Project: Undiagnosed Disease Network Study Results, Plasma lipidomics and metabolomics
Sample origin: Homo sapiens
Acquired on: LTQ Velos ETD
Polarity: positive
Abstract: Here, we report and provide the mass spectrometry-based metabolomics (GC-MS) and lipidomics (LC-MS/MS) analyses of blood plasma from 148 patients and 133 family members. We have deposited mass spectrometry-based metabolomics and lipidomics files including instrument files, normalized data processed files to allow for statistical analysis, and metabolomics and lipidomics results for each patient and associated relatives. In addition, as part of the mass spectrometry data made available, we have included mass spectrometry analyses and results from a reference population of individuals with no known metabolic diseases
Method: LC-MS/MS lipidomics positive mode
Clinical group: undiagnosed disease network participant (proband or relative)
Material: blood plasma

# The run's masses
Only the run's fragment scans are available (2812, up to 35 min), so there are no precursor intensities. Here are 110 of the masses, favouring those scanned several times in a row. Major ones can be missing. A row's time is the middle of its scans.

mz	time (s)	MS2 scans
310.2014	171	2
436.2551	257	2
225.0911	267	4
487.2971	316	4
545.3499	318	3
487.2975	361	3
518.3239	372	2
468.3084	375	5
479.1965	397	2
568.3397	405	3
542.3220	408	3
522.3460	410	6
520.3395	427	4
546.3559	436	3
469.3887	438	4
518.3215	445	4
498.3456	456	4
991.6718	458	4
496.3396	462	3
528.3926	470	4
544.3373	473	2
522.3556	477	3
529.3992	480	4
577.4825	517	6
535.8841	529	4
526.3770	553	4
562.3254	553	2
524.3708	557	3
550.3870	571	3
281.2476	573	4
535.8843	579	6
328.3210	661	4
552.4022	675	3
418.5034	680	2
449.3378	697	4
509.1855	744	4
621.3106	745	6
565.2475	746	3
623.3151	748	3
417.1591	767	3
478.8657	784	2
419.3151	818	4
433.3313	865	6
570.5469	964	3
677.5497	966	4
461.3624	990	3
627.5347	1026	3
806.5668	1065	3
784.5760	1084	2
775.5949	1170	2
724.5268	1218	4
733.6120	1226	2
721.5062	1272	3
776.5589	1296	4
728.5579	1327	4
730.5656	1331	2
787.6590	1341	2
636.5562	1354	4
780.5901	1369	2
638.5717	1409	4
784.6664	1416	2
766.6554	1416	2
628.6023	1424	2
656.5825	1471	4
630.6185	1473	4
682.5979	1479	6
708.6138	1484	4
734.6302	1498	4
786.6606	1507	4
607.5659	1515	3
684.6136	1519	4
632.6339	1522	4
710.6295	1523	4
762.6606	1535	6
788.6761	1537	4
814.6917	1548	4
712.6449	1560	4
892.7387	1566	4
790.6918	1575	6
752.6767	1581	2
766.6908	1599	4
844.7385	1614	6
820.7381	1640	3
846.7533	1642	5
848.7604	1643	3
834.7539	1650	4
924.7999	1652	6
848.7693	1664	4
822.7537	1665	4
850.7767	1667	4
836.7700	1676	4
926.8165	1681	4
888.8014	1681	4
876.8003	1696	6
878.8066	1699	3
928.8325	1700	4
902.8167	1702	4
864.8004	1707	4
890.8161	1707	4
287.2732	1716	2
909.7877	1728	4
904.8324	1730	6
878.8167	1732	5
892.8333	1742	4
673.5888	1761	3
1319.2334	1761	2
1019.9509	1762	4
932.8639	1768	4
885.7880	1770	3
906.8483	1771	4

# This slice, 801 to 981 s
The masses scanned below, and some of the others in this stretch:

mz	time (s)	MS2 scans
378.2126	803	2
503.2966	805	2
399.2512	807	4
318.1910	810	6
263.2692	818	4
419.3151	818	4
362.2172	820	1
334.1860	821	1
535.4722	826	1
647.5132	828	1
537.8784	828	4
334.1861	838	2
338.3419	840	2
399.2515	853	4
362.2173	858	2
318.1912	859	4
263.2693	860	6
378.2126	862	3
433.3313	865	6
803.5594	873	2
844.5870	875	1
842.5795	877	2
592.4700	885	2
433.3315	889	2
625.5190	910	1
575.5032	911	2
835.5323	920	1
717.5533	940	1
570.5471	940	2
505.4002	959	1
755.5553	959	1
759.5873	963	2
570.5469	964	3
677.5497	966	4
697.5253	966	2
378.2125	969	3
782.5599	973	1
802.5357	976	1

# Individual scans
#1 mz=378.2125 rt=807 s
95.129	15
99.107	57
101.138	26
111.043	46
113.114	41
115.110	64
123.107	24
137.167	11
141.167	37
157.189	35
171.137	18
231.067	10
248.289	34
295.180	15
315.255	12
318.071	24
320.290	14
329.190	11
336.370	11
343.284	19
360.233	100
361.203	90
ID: Best ion formula, uncertain: C17H32NO8+. This scan alone may not settle the call.

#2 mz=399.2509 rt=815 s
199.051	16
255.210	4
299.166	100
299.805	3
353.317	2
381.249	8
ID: Best ion formula, uncertain: C18H40O7P+. This scan alone may not settle the call. Some main peaks are unassigned, so the spectrum may be mixed.

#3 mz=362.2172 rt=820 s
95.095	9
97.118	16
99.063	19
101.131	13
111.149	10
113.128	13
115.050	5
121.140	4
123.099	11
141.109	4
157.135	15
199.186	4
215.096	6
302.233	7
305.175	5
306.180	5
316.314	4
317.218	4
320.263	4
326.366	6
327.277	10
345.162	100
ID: Ion formula C17H32NO7+; adduct and structure open. This scan alone may not settle the call.

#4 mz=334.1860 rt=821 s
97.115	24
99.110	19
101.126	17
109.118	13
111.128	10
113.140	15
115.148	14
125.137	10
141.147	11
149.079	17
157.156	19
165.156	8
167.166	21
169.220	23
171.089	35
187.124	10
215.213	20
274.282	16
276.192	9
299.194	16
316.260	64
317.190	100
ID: Ion formula C15H28NO7+; adduct and structure open. This scan alone may not settle the call.

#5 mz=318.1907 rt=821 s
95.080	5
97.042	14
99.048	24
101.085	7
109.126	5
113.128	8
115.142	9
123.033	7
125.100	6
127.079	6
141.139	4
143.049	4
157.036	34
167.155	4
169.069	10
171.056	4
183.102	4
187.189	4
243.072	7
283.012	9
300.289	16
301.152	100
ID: Ion formula C15H28NO6+; adduct and structure open. This scan alone may not settle the call.

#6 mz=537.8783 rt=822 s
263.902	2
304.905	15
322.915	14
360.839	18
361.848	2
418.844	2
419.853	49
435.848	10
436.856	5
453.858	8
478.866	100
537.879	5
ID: Reads as inorganic or metal-containing ion.

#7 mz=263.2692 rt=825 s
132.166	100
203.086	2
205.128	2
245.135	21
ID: Best ion formula, uncertain: C14H35N2O2+. This scan alone may not settle the call. Some main peaks are unassigned, so the spectrum may be mixed.

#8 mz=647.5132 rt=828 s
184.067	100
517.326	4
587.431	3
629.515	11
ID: Best ion formula, uncertain: C35H72N2O6P+. This scan alone may not settle the call.

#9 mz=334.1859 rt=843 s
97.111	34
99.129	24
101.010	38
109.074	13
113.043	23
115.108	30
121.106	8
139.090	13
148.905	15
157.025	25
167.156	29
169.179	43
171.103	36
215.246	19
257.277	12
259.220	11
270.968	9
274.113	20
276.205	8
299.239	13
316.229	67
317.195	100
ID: Best ion formula, uncertain: C15H28NO7+. This scan alone may not settle the call.

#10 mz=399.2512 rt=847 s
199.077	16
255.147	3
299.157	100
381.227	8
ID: Tentatively Tri(butoxyethyl)phosphate, CCCCOCCOP(=O)(OCCOCCCC)OCCOCCCC (C18H39O7P, [M+H]+). Some main peaks are unassigned, so the spectrum may be mixed.

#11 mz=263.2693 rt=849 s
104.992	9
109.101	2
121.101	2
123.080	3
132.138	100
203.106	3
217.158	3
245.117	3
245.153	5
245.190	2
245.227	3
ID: Best ion formula, uncertain: C14H35N2O2+.
Peaks:
- m/z 132.138 C7H18NO+

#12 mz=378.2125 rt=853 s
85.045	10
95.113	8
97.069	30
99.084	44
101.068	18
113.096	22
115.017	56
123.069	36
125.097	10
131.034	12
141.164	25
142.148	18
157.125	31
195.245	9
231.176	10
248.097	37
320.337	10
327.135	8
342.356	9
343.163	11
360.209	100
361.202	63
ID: Low-mass fragments fit 141.164 C10H21+, 125.097 C8H13O+. No formula scored well. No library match.

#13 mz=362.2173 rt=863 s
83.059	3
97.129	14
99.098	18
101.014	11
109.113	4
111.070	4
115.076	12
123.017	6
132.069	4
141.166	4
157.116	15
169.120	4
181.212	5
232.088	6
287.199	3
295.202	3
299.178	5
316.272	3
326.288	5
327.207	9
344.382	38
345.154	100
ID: Ion formula C17H32NO7+; adduct and structure open. This scan alone may not settle the call.

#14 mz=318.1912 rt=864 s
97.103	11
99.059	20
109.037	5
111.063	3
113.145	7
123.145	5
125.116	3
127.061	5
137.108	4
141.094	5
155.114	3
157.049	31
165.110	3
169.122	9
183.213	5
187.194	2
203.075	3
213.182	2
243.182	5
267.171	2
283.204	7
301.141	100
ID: Best ion formula, uncertain: C15H28NO6+. This scan alone may not settle the call. Some main peaks are unassigned, so the spectrum may be mixed.

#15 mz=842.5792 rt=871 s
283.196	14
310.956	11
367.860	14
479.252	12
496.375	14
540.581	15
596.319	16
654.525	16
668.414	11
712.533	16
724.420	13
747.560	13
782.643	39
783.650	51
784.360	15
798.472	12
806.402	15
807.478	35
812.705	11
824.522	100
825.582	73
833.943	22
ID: Best ion formula, uncertain: C50H76N5O6+. This ion alone may not settle the call.

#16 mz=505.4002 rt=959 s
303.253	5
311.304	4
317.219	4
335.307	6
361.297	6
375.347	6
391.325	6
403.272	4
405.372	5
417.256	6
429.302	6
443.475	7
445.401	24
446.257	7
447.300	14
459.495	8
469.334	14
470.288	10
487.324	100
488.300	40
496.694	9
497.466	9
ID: Best ion formula, uncertain: C30H53N2O4+. This scan alone may not settle the call.

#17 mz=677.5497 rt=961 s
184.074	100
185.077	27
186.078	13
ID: Best ion formula, uncertain: C37H76N2O6P+. The selected precursor is its M+2 isotope peak.

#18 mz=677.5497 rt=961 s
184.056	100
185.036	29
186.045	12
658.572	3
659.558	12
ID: Best ion formula, uncertain: C37H76N2O6P+. The selected precursor is its M+2 isotope peak.

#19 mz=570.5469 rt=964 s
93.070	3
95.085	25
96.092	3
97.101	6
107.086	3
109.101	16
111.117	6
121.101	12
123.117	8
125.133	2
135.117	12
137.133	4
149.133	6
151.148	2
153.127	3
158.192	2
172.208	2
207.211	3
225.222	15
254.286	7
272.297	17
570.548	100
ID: Low-mass fragments fit 153.127 C10H17O+, 151.148 C11H19+, 149.133 C11H17+, 137.133 C10H17+, 135.117 C10H15+, 125.133 C9H17+, 123.117 C9H15+, 121.101 C9H13+, 111.117 C8H15+, 109.101 C8H13+, 107.086 C8H11+, 97.101 C7H13+, 95.085 C7H11+, 93.070 C7H9+. No formula scored well. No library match.

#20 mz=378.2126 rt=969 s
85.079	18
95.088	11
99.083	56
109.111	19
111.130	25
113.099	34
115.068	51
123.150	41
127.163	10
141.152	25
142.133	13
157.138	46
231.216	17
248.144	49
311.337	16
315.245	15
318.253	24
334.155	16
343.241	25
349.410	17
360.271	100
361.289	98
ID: Best ion formula, uncertain: C17H32NO8+. This scan alone may not settle the call.

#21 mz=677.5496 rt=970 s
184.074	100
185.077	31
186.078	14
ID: Best ion formula, uncertain: C37H76N2O6P+. The selected precursor is its M+2 isotope peak.

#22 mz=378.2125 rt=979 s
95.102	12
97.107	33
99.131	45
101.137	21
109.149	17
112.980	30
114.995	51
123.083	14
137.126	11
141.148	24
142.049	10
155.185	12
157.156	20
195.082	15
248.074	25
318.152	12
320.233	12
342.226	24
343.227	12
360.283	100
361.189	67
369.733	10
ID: Best ion formula, uncertain: C17H32NO8+. This scan alone may not settle the call.

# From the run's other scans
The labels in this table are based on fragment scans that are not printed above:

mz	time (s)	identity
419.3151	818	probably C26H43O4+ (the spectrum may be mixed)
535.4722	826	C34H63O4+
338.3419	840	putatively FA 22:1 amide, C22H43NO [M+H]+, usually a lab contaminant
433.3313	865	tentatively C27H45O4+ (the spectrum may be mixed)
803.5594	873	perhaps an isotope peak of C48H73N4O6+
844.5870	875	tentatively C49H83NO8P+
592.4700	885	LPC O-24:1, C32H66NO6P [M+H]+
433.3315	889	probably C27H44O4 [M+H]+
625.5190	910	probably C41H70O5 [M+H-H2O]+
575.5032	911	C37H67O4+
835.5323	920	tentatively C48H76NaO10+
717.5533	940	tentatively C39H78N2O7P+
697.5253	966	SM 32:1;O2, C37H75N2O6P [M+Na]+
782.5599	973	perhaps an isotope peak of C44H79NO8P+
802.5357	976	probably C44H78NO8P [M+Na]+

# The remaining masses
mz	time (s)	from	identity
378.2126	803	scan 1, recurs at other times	tentatively C17H32NO8+ (perhaps background, or a peak's tail)
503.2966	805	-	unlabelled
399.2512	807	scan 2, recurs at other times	tentatively C18H40O7P+ (the spectrum may be mixed) (perhaps background, or a peak's tail)
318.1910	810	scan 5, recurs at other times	probably C15H28NO6+ (perhaps background, or a peak's tail)
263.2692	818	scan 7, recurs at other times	tentatively C14H35N2O2+ (the spectrum may be mixed) (perhaps background, or a peak's tail)
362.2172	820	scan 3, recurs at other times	probably C17H32NO7+ (perhaps background, or a peak's tail)
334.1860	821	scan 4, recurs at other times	probably C15H28NO7+ (perhaps background, or a peak's tail)
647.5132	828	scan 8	tentatively C35H72N2O6P+
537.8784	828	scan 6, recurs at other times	probably an inorganic or metal-containing ion (perhaps background, or a peak's tail)
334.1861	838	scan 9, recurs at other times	tentatively C15H28NO7+ (perhaps background, or a peak's tail)
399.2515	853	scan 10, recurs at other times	tentatively Tri(butoxyethyl)phosphate, C18H39O7P [M+H]+ (the spectrum may be mixed), usually a lab contaminant (perhaps background, or a peak's tail)
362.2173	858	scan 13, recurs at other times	probably C17H32NO7+ (perhaps background, or a peak's tail)
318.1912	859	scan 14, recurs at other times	tentatively C15H28NO6+ (the spectrum may be mixed) (perhaps background, or a peak's tail)
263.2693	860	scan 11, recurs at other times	tentatively C14H35N2O2+ (perhaps background, or a peak's tail)
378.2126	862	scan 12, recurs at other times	unlabelled (perhaps background, or a peak's tail)
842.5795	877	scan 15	tentatively C50H76N5O6+
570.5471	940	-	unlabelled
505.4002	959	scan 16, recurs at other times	tentatively C30H53N2O4+ (perhaps background, or a peak's tail)
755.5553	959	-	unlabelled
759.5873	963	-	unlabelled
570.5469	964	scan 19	unlabelled
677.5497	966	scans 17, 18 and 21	perhaps an isotope peak of C37H76N2O6P+
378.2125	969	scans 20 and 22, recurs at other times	tentatively C17H32NO8+ (perhaps background, or a peak's tail)